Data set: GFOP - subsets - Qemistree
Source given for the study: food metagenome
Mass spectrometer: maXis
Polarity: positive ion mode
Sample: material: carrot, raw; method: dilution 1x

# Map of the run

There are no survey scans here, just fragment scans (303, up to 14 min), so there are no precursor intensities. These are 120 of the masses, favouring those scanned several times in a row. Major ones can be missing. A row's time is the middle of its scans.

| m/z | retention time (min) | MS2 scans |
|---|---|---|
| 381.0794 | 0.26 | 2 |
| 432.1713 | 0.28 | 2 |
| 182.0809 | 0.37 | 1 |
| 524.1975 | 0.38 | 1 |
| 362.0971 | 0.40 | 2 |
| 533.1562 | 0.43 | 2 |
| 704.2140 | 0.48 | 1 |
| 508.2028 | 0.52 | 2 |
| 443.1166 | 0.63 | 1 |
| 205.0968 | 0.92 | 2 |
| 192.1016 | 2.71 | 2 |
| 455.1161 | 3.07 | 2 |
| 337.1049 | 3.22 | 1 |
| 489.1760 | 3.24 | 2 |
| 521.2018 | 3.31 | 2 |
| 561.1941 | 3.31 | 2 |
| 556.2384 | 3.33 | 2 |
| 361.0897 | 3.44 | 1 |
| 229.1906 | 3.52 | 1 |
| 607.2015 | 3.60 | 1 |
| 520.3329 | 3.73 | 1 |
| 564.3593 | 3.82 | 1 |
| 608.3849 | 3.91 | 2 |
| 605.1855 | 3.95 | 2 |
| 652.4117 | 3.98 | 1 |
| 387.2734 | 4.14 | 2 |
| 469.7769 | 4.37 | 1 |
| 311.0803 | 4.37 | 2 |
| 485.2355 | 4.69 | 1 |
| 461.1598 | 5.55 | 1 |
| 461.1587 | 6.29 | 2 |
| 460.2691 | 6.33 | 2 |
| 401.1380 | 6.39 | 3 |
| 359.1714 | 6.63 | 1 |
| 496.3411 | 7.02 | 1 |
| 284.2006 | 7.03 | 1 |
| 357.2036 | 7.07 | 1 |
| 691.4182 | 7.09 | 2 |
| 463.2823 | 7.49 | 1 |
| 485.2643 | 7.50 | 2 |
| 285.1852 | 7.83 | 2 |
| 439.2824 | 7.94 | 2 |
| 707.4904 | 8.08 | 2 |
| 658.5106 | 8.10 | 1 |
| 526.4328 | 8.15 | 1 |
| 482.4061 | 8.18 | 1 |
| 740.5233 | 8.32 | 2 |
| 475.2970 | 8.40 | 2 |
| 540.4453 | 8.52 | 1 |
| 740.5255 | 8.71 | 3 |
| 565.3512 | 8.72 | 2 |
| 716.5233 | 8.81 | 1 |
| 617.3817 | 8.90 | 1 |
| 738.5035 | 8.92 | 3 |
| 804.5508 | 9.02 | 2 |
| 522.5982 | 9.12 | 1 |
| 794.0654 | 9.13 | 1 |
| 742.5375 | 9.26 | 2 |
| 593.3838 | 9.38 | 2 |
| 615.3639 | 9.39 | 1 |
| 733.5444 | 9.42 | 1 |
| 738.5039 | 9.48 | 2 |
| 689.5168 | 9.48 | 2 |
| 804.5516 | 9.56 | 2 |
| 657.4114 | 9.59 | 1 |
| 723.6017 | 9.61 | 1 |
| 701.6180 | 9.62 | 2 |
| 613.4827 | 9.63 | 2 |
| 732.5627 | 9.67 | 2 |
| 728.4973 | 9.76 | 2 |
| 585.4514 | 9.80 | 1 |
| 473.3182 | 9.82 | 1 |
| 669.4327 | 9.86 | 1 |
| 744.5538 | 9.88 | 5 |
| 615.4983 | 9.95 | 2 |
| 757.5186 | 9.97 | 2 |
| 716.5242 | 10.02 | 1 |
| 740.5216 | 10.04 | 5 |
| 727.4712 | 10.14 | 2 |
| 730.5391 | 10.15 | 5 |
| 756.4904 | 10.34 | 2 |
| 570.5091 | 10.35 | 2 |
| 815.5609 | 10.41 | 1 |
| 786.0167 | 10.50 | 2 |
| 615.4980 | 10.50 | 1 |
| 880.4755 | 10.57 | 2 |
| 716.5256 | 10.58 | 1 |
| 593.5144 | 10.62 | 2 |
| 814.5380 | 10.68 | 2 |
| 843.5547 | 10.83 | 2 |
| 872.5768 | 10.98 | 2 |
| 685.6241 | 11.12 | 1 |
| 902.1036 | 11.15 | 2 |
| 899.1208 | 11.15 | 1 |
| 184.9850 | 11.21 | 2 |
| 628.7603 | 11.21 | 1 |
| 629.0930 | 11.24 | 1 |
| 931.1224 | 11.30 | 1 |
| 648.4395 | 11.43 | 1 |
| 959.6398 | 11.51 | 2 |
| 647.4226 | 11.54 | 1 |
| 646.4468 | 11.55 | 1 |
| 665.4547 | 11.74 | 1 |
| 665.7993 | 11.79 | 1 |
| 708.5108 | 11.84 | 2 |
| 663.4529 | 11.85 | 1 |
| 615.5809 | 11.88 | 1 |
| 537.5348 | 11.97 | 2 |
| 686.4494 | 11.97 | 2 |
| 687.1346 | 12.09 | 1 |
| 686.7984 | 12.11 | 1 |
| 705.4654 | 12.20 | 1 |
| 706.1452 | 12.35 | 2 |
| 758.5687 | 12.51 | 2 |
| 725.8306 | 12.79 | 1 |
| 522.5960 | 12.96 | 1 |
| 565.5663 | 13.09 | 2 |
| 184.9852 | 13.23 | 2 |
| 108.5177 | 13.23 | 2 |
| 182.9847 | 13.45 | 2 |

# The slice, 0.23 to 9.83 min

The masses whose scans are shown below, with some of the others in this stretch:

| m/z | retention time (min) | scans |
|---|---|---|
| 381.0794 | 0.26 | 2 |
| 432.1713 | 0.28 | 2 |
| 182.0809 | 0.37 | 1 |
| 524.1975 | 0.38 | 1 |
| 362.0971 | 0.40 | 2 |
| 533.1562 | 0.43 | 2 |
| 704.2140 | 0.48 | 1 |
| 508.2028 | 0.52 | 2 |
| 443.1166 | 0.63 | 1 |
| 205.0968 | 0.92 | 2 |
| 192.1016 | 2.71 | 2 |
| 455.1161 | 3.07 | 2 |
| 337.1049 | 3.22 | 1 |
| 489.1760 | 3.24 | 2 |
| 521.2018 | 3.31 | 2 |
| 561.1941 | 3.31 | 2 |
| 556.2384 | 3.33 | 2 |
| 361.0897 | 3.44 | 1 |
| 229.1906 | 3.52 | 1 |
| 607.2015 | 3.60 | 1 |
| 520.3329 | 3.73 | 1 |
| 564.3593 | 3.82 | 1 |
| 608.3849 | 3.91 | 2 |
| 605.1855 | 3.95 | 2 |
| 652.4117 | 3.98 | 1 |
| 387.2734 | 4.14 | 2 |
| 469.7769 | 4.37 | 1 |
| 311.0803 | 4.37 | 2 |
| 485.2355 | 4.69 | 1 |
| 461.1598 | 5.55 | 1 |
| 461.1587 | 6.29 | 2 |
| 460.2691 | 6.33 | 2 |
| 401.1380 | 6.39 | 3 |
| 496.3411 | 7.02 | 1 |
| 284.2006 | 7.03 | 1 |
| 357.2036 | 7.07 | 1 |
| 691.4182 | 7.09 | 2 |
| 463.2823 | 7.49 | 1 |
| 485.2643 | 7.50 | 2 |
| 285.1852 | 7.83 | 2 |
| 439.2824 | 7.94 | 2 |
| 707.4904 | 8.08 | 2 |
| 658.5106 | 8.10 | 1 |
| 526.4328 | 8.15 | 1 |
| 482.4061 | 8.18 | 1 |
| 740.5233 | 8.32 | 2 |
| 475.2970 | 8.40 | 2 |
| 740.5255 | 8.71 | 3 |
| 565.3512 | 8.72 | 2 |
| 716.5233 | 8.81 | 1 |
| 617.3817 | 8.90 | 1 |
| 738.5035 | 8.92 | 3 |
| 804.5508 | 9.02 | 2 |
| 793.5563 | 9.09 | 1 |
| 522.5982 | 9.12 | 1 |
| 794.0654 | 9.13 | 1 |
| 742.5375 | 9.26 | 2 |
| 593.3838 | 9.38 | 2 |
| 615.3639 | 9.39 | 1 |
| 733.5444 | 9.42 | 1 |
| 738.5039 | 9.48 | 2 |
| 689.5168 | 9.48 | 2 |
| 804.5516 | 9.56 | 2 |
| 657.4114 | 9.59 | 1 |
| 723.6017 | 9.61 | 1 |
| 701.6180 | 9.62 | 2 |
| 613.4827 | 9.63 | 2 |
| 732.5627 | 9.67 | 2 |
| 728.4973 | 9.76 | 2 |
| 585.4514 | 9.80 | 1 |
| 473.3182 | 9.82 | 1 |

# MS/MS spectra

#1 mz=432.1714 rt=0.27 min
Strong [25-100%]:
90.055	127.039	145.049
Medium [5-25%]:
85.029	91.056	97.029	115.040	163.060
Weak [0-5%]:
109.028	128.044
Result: Ion formula probably C15H30NO13+. (p = 0.58).
Peak assignments:
m/z 85.029 C4H5O2+
m/z 97.029 C5H5O2+
m/z 109.028 C6H5O2+
m/z 127.039 C6H7O3+
m/z 145.049 C6H9O4+
m/z 163.060 C6H11O5+

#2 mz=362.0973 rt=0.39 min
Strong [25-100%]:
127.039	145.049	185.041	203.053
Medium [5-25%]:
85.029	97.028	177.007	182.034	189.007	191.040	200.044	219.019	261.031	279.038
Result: Neutral losses: C6H10O5 to 200.044, C6H12O6 to 182.034. Low-mass fragments fit 127.039 C6H7O3+, 97.028 C5H5O2+, 85.029 C4H5O2+.

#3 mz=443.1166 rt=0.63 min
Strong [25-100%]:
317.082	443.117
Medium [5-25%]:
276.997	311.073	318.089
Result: Ion formula probably C17H24NaO12+. A better scan would help confirm this.

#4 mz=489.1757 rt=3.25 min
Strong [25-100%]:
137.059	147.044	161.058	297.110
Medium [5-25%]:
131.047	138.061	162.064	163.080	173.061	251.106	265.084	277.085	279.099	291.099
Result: Composition C25H29O10+; not identified further. A better scan would help confirm this. (p = 0.97).
Peak assignments:
m/z 137.059 C8H9O2+
m/z 147.044 C9H7O2+
m/z 161.058 C10H9O2+
m/z 251.106 C17H15O2+
m/z 277.085 C18H13O3+
m/z 297.110 C18H17O4+ (C7H12O6 lost)

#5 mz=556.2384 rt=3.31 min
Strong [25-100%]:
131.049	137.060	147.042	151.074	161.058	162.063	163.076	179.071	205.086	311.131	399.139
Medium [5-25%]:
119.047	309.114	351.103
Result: Composition C26H38NO12+; not identified further. Another ion of the same compound would help confirm this.

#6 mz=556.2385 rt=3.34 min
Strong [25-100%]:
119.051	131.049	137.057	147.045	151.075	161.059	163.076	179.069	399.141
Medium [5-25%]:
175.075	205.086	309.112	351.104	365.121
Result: Ion formula probably C26H38NO12+. Another ion of the same compound would help confirm this. (p = 0.84).
Peak assignments:
m/z 131.049 C9H7O+
m/z 151.075 C9H11O2+
m/z 161.059 C10H9O2+
m/z 163.076 C10H11O2+
m/z 175.075 C11H11O2+
m/z 205.086 C12H13O3+
m/z 365.121 C18H21O8+ (C8H17NO4 lost)

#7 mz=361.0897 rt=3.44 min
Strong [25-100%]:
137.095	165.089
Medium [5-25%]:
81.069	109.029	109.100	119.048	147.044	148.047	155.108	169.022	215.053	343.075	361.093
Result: Ion formula probably C16H18NaO8+. Another ion of the same compound would help confirm this. (p = 0.78).
Peak assignments:
m/z 81.069 C6H9+
m/z 109.100 C8H13+
m/z 137.095 C9H13O+
m/z 147.044 C9H7O2+
m/z 215.053 C7H12NaO6+ (C9H6O2 lost)

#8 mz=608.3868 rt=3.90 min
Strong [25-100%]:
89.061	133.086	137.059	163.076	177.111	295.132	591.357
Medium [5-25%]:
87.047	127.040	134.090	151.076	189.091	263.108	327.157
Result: [M+NH4]+ of C26H54O14, probably HO-PEG13-OH, OCCOCCOCCOCCOCCOCCOCCOCCOCCOCCOCCOCCOCCO. (p = 0.76). Likely class: Organooxygen compounds.
Ranked candidates for C26H54O14 [M+NH4]+:
HO-PEG13-OH, OCCOCCOCCOCCOCCOCCOCCOCCOCCOCCOCCOCCOCCO: 0.76
not listed: 0.24
Peak assignments:
m/z 133.086 C6H13O3+ (*CCOCCOCCO)
m/z 137.059 C8H9O2+
m/z 151.076 C9H11O2+
m/z 163.076 C10H11O2+
m/z 189.091 C12H13O2+
m/z 295.132 C19H19O3+
m/z 591.357 C26H55O14+ (NH3 lost)

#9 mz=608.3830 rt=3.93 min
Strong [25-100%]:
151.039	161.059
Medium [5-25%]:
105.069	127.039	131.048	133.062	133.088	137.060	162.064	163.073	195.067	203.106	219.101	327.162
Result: Tentatively HO-PEG13-OH, OCCOCCOCCOCCOCCOCCOCCOCCOCCOCCOCCOCCOCCO (C26H54O14, [M+NH4]+). A better scan would help confirm this. (p = 0.70).
Ranked candidates for C26H54O14 [M+NH4]+:
HO-PEG13-OH, OCCOCCOCCOCCOCCOCCOCCOCCOCCOCCOCCOCCOCCO: 0.70
not listed: 0.30
Peak assignments:
m/z 105.069 C8H9+
m/z 127.039 C6H7O3+
m/z 131.048 C9H7O+
m/z 137.060 C8H9O2+
m/z 151.039 C8H7O3+
m/z 161.059 C10H9O2+
m/z 203.106 C13H15O2+
m/z 219.101 C13H15O3+

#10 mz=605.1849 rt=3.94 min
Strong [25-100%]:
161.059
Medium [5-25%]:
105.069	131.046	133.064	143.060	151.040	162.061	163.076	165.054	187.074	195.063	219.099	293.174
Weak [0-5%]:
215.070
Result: Low-mass fragments fit 143.060 C9H7N2+, 105.069 C8H9+.

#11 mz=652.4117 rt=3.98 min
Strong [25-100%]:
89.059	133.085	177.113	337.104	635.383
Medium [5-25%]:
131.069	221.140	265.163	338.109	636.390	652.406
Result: Tentatively HO-PEG14-OH, OCCOCCOCCOCCOCCOCCOCCOCCOCCOCCOCCOCCOCCOCCO (C28H58O15, [M+NH4]+). (p = 0.60). Likely class: Organooxygen compounds.
Ranked candidates for C28H58O15 [M+NH4]+:
HO-PEG14-OH, OCCOCCOCCOCCOCCOCCOCCOCCOCCOCCOCCOCCOCCOCCO: 0.60
not listed: 0.40
Peak assignments:
m/z 89.059 C4H9O2+
m/z 131.069 C6H11O3+
m/z 133.085 C6H13O3+
m/z 221.140 C13H19NO2+•
m/z 265.163 C12H25O6+
m/z 635.383 C28H59O15+ (NH3 lost)
m/z 652.406 C28H62NO15+ (precursor)

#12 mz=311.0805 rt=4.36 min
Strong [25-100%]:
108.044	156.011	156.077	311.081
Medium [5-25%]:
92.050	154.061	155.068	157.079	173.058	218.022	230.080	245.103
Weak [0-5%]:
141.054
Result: [M+H]+ of C12H14N4O4S, probably Sulfadimethoxine, COc1cc(NS(=O)(=O)c2ccc(N)cc2)nc(OC)n1. (p = 0.79). Likely class: Benzene and substituted derivatives.
Ranked candidates for C12H14N4O4S [M+H]+:
Sulfadimethoxine, COc1cc(NS(=O)(=O)c2ccc(N)cc2)nc(OC)n1: 0.79
sulphamoprine, COc1cc(OC)nc(NS(=O)(=O)c2ccc(N)cc2)n1: 0.09
Sulfadoxine, COc1ncnc(NS(=O)(=O)c2ccc(N)cc2)c1OC: 0.05
not listed: 0.07
Peak assignments:
m/z 92.050 C6H6N+ (*c1ccc(N)cc1)
m/z 108.044 C6H6NO+
m/z 141.054 C7H9O3+ (C5H6N4OS lost)
m/z 154.061 C6H8N3O2+ (*Nc1cc(OC)nc(OC)n1)
m/z 156.011 C6H6NO2S+ (*S(=O)(=O)c1ccc(N)cc1)
m/z 156.077 C6H10N3O2+ (*Nc1cc(OC)nc(OC)n1)
m/z 218.022 C6H8N3O4S+ (*S(=O)(=O)Nc1cc(OC)nc(OC)n1)
m/z 245.103 C12H13N4O2+ (H2O2S lost)
m/z 311.081 C12H15N4O4S+ (precursor)

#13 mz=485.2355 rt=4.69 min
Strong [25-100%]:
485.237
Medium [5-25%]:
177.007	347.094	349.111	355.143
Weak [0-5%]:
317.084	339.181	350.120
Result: Ion C22H38NaO10+, likely [M+Na]+ of C22H38O10; structure open. (p = 0.74).
Ranked candidates for C22H38O10 [M+Na]+:
Linalool-3-Rutinoside, C=CC(C)(CCC=C(C)C)OC1OC(COC2OC(C)C(O)C(O)C2O)C(O)C(O)C1O: 0.17
Neryl rhamnosyl-glucoside, CC(C)=CCCC(C)=CCOC1OC(COC2OC(C)C(O)C(O)C2O)C(O)C(O)C1O: 0.15
CC1=CCC(C(C)(C)OC2OC(COC3OC(C)C(O)C(O)C3O)C(O)C(O)C2O)CC1: 0.05
C=CC(C)(CCC=C(C)C)OC1OC(CO)C(O)C(O)C1OC1OC(C)C(O)C(O)C1O: 0.03
not listed: 0.60
Peak assignments:
m/z 317.084 C11H18NaO9+ (C11H20O lost)
m/z 347.094 C12H20NaO10+ (C10H18 lost)
m/z 350.120 C14H22O10+•
m/z 485.237 C22H38NaO10+ (precursor)

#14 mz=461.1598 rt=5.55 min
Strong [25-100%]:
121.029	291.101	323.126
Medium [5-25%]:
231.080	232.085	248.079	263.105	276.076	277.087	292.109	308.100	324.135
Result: Ion C27H25O7+, likely [M+H]+ of C27H24O7; structure open. (p = 0.82).
Peak assignments:
m/z 121.029 C7H5O2+
m/z 231.080 C17H11O+
m/z 263.105 C18H15O2+ (C9H10O5 lost)
m/z 277.087 C18H13O3+ (C9H12O4 lost)
m/z 291.101 C19H15O3+ (C8H10O4 lost)
m/z 292.109 C19H16O3+•
m/z 323.126 C20H19O4+ (C7H6O3 lost)

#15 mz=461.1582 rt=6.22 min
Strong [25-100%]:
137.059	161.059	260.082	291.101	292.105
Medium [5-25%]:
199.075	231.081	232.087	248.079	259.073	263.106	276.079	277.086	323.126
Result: Ion C27H25O7+, likely [M+H]+ of C27H24O7; structure open. (p = 0.76).
Peak assignments:
m/z 137.059 C8H9O2+
m/z 161.059 C10H9O2+
m/z 199.075 C13H11O2+
m/z 231.081 C17H11O+
m/z 232.087 C17H12O+•
m/z 260.082 C18H12O2+•
m/z 263.106 C18H15O2+ (C9H10O5 lost)
m/z 276.079 C18H12O3+•
m/z 277.086 C18H13O3+ (C9H12O4 lost)
m/z 291.101 C19H15O3+ (C8H10O4 lost)
m/z 323.126 C20H19O4+ (C7H6O3 lost)

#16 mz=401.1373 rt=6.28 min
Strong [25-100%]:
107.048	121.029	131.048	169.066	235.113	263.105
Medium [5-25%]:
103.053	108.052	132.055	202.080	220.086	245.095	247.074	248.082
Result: Ion formula probably C25H21O5+. (p = 0.69).
Peak assignments:
m/z 107.048 C7H7O+
m/z 121.029 C7H5O2+
m/z 131.048 C9H7O+
m/z 245.095 C18H13O+ (C7H8O4 lost)
m/z 247.074 C17H11O2+ (C8H10O3 lost)
m/z 248.082 C17H12O2+•
m/z 263.105 C18H15O2+ (C7H6O3 lost)

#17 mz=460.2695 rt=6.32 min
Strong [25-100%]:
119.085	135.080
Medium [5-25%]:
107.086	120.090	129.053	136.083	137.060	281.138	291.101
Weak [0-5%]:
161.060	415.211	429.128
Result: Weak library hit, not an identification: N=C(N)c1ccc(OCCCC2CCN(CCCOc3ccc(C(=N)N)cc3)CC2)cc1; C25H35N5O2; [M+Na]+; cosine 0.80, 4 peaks. Low-mass fragments fit 137.060 C8H9O2+, 119.085 C9H11+, 107.086 C8H11+.

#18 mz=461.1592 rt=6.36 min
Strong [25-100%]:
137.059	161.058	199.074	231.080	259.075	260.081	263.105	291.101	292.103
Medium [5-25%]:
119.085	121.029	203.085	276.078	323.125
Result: Ion C27H25O7+, likely [M+H]+ of C27H24O7; structure open. (p = 0.76).
Peak assignments:
m/z 119.085 C9H11+
m/z 137.059 C8H9O2+
m/z 161.058 C10H9O2+
m/z 199.074 C13H11O2+
m/z 203.085 C16H11+
m/z 231.080 C17H11O+
m/z 259.075 C18H11O2+
m/z 263.105 C18H15O2+ (C9H10O5 lost)
m/z 276.078 C18H12O3+•
m/z 291.101 C19H15O3+ (C8H10O4 lost)

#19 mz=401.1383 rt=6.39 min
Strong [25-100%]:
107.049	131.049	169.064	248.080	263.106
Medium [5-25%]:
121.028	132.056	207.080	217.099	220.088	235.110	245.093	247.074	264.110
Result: Ion formula probably C25H21O5+. (p = 0.69).
Peak assignments:
m/z 107.049 C7H7O+
m/z 121.028 C7H5O2+
m/z 131.049 C9H7O+
m/z 132.056 C9H8O+•
m/z 169.064 C12H9O+
m/z 207.080 C15H11O+ (C10H10O4 lost)
m/z 220.088 C16H12O+•
m/z 235.110 C17H15O+ (C8H6O4 lost)
m/z 247.074 C17H11O2+ (C8H10O3 lost)
m/z 263.106 C18H15O2+ (C7H6O3 lost)

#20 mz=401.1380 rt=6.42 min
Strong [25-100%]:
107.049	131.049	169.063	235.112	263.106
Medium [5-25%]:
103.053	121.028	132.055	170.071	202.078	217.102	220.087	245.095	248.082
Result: Ion formula probably C25H21O5+. (p = 0.69).
Peak assignments:
m/z 103.053 C8H7+
m/z 107.049 C7H7O+
m/z 121.028 C7H5O2+
m/z 131.049 C9H7O+
m/z 202.078 C16H10+•
m/z 235.112 C17H15O+ (C8H6O4 lost)
m/z 245.095 C18H13O+ (C7H8O4 lost)
m/z 248.082 C17H12O2+•
m/z 263.106 C18H15O2+ (C7H6O3 lost)

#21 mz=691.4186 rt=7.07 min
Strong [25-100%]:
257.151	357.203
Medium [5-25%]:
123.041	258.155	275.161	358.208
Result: Ion formula probably C40H60NaO8+. (p = 0.82). Likely class: Prenol lipids.
Peak assignments:
m/z 123.041 C5H8NaO2+
m/z 257.151 C15H22NaO2+
m/z 275.161 C15H24NaO3+
m/z 357.203 C20H30NaO4+

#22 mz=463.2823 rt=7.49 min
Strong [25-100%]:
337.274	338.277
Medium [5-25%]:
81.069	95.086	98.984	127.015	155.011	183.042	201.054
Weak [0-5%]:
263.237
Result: [M+H]+ of C23H43O7P; a weak lead is CCCCCC=CCC=CCCCCCCCC(=O)OCC(O)COP(=O)(O)OCC or something close to it. (p = 0.53). Likely class: Glycerophospholipids.
Ranked candidates for C23H43O7P [M+H]+:
CCCCCC=CCC=CCCCCCCCC(=O)OCC(O)COP(=O)(O)OCC: 0.41
CCCCCC=CCC=CCCCCCCCC(=O)OC(CO)COP(=O)(O)OCC (in silico): 0.05
not listed: 0.54
Peak assignments:
m/z 81.069 C6H9+
m/z 95.086 C7H11+
m/z 98.984 H4O4P+
m/z 127.015 C2H8O4P+
m/z 155.011 C3H8O5P+
m/z 183.042 C5H12O5P+
m/z 201.054 C12H9O3+
m/z 263.237 C18H31O+
m/z 337.274 C21H37O3+ (C2H7O4P lost)

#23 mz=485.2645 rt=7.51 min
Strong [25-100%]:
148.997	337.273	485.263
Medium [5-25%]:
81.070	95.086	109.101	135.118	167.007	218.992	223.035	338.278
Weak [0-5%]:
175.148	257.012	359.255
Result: Appears at about the same time as scan 22, and the two masses fit one molecule, C23H43O7P, as [M+H]+ there and [M+Na]+ here. [M+Na]+ of C23H43O7P; a weak lead is CCCCCC=CCC=CCCCCCCCC(=O)OCC(O)COP(=O)(O)OCC or something close to it. (p = 0.52). Likely class: Glycerophospholipids.
Ranked candidates for C23H43O7P [M+Na]+:
CCCCCC=CCC=CCCCCCCCC(=O)OCC(O)COP(=O)(O)OCC: 0.35
CCCCCC=CCC=CCCCCCCCC(=O)OCC(O)COP(=O)(OC)OC (in silico): 0.07
not listed: 0.58
Peak assignments:
m/z 81.070 C6H9+
m/z 95.086 C7H11+
m/z 109.101 C8H13+
m/z 148.997 C2H7NaO4P+
m/z 167.007 C2H9NaO5P+
m/z 175.148 C13H19+
m/z 337.273 C21H37O3+ (C2H6NaO4P lost)
m/z 359.255 C21H36NaO3+ (C2H7O4P lost)
m/z 485.263 C23H43NaO7P+ (precursor)

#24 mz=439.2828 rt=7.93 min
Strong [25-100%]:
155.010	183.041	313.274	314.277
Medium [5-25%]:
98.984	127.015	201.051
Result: [M+H]+ of C21H43O7P; a weak lead is CCCCCCCCCCCCCCCC(=O)OCC(O)COP(=O)(O)OCC or something close to it. (p = 0.69). Likely class: Glycerophospholipids.
Peak assignments:
m/z 98.984 H4O4P+
m/z 127.015 C2H8O4P+
m/z 155.010 C3H8O5P+
m/z 183.041 C5H12O5P+
m/z 313.274 C19H37O3+ (C2H7O4P lost)

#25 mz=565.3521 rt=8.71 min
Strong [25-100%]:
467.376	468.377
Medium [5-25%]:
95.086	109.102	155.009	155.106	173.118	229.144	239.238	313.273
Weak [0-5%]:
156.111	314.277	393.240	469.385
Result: Neutral losses: H3PO4 to 467.376. Low-mass fragments fit 109.102 C8H13+, 95.086 C7H11+.

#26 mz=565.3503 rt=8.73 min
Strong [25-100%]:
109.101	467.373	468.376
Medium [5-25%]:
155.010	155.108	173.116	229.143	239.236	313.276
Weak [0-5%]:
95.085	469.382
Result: Probably PA 25:1;O, C28H53O9P, as [M+H]+. (p = 0.78).
Peak assignments:
m/z 95.085 C7H11+
m/z 109.101 C8H13+
m/z 155.010 C3H8O5P+
m/z 173.116 C9H17O3+
m/z 229.143 C12H21O4+
m/z 239.236 C16H31O+
m/z 467.373 C28H51O5+ (H3PO4 lost)

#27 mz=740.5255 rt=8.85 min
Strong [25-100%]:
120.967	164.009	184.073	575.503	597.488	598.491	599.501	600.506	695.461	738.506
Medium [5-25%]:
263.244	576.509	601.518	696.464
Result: Ion formula probably C41H75NO8P+. (p = 0.78). Likely class: Glycerophospholipids.
Peak assignments:
m/z 184.073 C5H15NO4P+
m/z 575.503 C37H67O4+ (C4H8NO4P lost)
m/z 597.488 C39H65O4+
m/z 599.501 C39H67O4+ (C2H8NO4P lost)
m/z 601.518 C39H69O4+ (C2H6NO4P lost)
m/z 695.461 C39H68O8P+ (C2H7N lost)

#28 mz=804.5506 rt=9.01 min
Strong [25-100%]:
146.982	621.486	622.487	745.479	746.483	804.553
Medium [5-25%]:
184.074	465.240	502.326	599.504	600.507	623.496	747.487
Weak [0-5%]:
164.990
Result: A weak lead: PC 36:4, C44H80NO8P, [M+Na]+. (p = 0.60).
Peak assignments:
m/z 146.982 C2H5NaO4P+
m/z 465.240 C25H38O6P+
m/z 599.504 C39H67O4+
m/z 745.479 C41H71NaO8P+ (C3H9N lost)
m/z 804.553 C44H80NNaO8P+ (precursor)

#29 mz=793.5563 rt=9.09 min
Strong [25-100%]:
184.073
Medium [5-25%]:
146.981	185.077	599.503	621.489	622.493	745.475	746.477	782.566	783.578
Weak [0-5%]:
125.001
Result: Probably PE 40:6, C45H78NO8P, as [M+H]+. What was isolated is the M+1 isotope of that ion. (p = 0.75)

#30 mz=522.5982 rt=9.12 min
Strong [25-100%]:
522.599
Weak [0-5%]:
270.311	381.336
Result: Ion formula probably C36H76N+. A better scan would help confirm this.

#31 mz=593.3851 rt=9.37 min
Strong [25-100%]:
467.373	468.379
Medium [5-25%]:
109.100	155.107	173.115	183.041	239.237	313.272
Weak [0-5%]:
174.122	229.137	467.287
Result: Ion C30H58O9P+, likely [M+H]+ of C30H57O9P; structure open. (p = 0.83).
Ranked candidates for C30H57O9P [M+H]+:
CCCCCCCCCCCCCCCC(=O)OCC(COP(=O)(O)OCC)OC(=O)CCCCCCCC=O (in silico): 0.20
not listed: 0.80
Peak assignments:
m/z 109.100 C8H13+
m/z 155.107 C9H15O2+
m/z 183.041 C5H12O5P+
m/z 239.237 C16H31O+
m/z 313.272 C19H37O3+
m/z 467.373 C28H51O5+ (C2H7O4P lost)

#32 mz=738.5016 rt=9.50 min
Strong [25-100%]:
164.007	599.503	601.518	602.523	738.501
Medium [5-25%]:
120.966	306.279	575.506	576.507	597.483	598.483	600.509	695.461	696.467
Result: Ion formula probably C39H74NNaO8P+. (p = 0.86). Likely class: Glycerophospholipids.
Peak assignments:
m/z 164.007 C6H5NaO4+•
m/z 306.279 C20H36NO+
m/z 597.483 C37H66NaO4+ (C2H8NO4P lost)
m/z 598.483 C38H64NO4+
m/z 695.461 C37H69NaO8P+ (C2H5N lost)
m/z 738.501 C39H74NNaO8P+ (precursor)

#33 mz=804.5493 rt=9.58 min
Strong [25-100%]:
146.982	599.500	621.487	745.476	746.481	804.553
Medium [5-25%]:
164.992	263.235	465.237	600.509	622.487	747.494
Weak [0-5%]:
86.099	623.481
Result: A weak lead: PC 36:4, C44H80NO8P, [M+Na]+. (p = 0.59).
Peak assignments:
m/z 146.982 C2H5NaO4P+
m/z 164.992 C2H7NaO5P+
m/z 745.476 C41H71NaO8P+ (C3H9N lost)
m/z 746.481 C41H72NaO8P+•
m/z 747.494 C41H73NaO8P+ (C3H7N lost)
m/z 804.553 C44H80NNaO8P+ (precursor)

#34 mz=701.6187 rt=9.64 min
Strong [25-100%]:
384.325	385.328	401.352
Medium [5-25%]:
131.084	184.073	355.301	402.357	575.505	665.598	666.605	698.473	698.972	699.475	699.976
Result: Ion formula probably C44H81N2O4+. (p = 0.67). Likely class: Fatty Acyls.
Ranked candidates for C44H80N2O4 [M+H]+:
CCCCCCC(O)CCCCCCCCCCC(=O)NCc1cccc(CNC(=O)CCCCCCCCCCC(O)CCCCCC)c1: 0.28
CCCCCCC(O)CCCCCCCCCCC(=O)NCc1ccc(CNC(=O)CCCCCCCCCCC(O)CCCCCC)cc1: 0.17
CCCCCCCC(O)CCCCCCCCCC(=O)NCc1cccc(CNC(=O)CCCCCCCCCC(O)CCCCCCC)c1: 0.03
not listed: 0.52
Peak assignments:
m/z 384.325 C26H42NO+
m/z 401.352 C26H45N2O+
m/z 665.598 C44H77N2O2+ (2 H2O lost)
m/z 666.605 C44H78N2O2+•

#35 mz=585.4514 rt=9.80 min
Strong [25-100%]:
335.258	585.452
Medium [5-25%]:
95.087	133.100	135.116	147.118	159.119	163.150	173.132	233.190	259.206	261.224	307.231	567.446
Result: Ion formula probably C37H61O5+. The call may need more than this one scan.

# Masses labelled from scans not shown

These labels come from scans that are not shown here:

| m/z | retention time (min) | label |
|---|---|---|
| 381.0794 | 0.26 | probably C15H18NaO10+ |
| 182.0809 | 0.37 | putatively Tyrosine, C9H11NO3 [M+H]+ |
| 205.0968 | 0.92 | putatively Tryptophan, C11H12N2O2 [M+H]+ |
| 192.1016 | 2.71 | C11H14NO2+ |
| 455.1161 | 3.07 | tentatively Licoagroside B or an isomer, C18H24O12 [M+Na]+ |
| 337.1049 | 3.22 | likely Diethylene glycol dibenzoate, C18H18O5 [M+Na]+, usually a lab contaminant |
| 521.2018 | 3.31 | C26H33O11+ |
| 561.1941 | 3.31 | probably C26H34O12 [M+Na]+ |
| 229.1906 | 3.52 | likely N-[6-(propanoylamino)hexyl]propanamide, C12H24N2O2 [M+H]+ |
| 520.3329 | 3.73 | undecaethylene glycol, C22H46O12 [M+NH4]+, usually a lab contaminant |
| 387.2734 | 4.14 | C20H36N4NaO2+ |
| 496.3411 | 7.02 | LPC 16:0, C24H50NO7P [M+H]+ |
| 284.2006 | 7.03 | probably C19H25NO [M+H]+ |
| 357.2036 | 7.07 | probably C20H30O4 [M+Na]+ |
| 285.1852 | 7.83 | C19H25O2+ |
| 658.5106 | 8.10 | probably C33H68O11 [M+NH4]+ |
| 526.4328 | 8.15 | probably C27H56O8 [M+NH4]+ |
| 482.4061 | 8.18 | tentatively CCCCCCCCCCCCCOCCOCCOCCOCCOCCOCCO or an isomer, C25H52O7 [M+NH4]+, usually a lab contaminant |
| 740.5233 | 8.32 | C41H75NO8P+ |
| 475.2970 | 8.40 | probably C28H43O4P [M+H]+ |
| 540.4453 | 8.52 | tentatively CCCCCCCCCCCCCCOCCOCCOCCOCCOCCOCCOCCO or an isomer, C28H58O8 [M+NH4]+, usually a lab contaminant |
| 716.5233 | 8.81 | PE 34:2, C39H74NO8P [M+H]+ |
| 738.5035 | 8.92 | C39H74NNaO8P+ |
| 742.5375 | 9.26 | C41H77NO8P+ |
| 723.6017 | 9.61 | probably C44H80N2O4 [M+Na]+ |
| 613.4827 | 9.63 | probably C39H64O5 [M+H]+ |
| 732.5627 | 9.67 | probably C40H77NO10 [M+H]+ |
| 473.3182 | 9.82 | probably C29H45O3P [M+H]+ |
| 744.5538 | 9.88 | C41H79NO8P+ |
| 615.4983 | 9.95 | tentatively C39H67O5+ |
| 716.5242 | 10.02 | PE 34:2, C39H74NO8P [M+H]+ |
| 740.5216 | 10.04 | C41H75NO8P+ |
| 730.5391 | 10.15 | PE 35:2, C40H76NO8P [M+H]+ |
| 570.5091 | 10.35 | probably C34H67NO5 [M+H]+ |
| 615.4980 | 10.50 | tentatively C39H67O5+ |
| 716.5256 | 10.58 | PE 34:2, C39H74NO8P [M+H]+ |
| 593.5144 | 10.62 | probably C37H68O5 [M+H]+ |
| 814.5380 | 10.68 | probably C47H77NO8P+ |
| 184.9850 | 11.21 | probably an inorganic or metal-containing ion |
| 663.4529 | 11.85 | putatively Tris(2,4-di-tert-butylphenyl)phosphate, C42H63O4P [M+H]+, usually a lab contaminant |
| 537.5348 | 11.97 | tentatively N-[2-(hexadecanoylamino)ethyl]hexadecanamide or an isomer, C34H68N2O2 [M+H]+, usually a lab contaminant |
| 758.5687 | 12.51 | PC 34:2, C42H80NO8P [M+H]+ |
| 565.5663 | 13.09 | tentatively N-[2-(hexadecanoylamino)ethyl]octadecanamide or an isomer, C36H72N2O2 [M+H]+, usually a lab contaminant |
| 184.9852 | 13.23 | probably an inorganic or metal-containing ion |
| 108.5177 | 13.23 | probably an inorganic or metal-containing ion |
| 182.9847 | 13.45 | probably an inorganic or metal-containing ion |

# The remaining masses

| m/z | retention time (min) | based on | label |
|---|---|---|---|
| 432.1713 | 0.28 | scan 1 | tentatively C15H30NO13+ |
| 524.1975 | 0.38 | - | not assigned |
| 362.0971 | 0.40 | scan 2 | not assigned |
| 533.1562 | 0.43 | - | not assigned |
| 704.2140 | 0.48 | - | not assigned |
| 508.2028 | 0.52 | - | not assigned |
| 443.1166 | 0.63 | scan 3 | tentatively C17H24NaO12+ |
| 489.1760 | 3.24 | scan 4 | probably C25H29O10+ |
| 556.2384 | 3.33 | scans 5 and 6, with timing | probably [M+NH4]+ of the molecule that gives 561.1941 (C26H34O12) |
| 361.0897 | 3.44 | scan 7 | tentatively C16H18NaO8+ |
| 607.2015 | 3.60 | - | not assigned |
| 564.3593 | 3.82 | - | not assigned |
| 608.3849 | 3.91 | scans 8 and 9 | likely HO-PEG13-OH, C26H54O14 [M+NH4]+, usually a lab contaminant |
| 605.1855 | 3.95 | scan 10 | not assigned |
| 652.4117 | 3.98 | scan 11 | tentatively HO-PEG14-OH, C28H58O15 [M+NH4]+, usually a lab contaminant |
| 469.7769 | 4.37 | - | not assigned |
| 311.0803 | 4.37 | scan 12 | likely Sulfadimethoxine, C12H14N4O4S [M+H]+, often an added standard |
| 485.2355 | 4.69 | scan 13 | probably C22H38O10 [M+Na]+ |
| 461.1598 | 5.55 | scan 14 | probably C27H24O7 [M+H]+ |
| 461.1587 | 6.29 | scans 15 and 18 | probably C27H24O7 [M+H]+ |
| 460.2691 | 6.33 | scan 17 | not assigned |
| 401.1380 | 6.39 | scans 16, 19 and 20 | tentatively C25H21O5+ |
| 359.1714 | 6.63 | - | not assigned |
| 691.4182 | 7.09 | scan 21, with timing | probably [2M+Na]+ of the molecule that gives 357.2036 (C20H30O4) |
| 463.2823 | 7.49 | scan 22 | tentatively CCCCCC=CCC=CCCCCCCCC(=O)OCC(O)COP(=O)(O)OCC or an isomer, C23H43O7P [M+H]+ |
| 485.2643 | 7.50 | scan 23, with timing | probably [M+Na]+ of the molecule that gives 463.2823 (tentatively CCCCCC=CCC=CCCCCCCCC(=O)OCC(O)COP(=O)(O)OCC or an isomer) |
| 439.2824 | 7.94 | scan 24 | tentatively CCCCCCCCCCCCCCCC(=O)OCC(O)COP(=O)(O)OCC or an isomer, C21H43O7P [M+H]+ |
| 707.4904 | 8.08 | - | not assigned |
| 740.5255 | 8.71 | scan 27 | tentatively C41H75NO8P+ |
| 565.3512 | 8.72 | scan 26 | likely PA 25:1;O, C28H53O9P [M+H]+ |
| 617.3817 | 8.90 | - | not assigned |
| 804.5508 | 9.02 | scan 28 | tentatively PC 36:4, C44H80NO8P [M+Na]+ |
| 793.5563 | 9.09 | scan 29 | perhaps an isotope peak of C45H79NO8P+ |
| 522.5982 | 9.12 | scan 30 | tentatively C36H76N+ |
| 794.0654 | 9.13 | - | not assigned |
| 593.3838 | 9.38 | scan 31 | probably C30H57O9P [M+H]+ |
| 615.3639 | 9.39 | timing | probably [M+Na]+ of the molecule that gives 593.3838 (C30H57O9P) |
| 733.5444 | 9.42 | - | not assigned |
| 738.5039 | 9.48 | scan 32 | tentatively C39H74NNaO8P+ |
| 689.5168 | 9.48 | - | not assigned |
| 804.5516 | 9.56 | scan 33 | tentatively PC 36:4, C44H80NO8P [M+Na]+ |
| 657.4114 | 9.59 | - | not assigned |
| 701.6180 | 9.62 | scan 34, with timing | probably [M+H]+ of the molecule that gives 723.6017 (C44H80N2O4) |
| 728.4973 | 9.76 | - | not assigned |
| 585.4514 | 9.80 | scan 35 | tentatively C37H61O5+ |
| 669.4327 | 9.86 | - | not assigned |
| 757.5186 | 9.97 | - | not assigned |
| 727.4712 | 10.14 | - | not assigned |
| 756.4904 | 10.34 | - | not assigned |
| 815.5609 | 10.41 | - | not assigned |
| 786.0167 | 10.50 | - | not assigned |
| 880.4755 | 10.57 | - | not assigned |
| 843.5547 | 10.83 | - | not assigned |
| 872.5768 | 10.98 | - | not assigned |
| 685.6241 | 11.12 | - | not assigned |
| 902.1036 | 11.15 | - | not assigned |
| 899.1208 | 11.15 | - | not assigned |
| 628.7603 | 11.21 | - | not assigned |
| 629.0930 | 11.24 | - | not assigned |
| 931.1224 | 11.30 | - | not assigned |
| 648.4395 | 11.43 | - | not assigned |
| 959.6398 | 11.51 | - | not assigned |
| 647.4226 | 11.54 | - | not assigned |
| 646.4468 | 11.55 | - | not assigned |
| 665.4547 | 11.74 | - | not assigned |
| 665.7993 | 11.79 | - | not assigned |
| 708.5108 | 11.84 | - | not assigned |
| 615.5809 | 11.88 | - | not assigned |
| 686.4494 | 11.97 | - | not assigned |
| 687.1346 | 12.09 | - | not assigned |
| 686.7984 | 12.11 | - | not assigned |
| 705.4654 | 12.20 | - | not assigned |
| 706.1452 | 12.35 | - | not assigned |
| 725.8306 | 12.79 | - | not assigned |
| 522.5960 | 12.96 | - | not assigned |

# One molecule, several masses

- At 3.31 min, 2 masses probably come from one molecule, C26H34O12: 561.1941 [M+Na]+ and 556.2384 [M+NH4]+.
- At 7.07 min, 2 masses probably come from one molecule, C20H30O4: 357.2036 [M+Na]+ and 691.4182 [2M+Na]+.
- At 7.49 min, 2 masses probably come from one molecule, tentatively CCCCCC=CCC=CCCCCCCCC(=O)OCC(O)COP(=O)(O)OCC or an isomer (C23H43O7P): 463.2823 [M+H]+ and 485.2643 [M+Na]+.
- At 9.38 min, 2 masses probably come from one molecule, C30H57O9P: 593.3838 [M+H]+ and 615.3639 [M+Na]+.
- At 9.61 min, 2 masses probably come from one molecule, C44H80N2O4: 723.6017 [M+Na]+ and 701.6180 [M+H]+.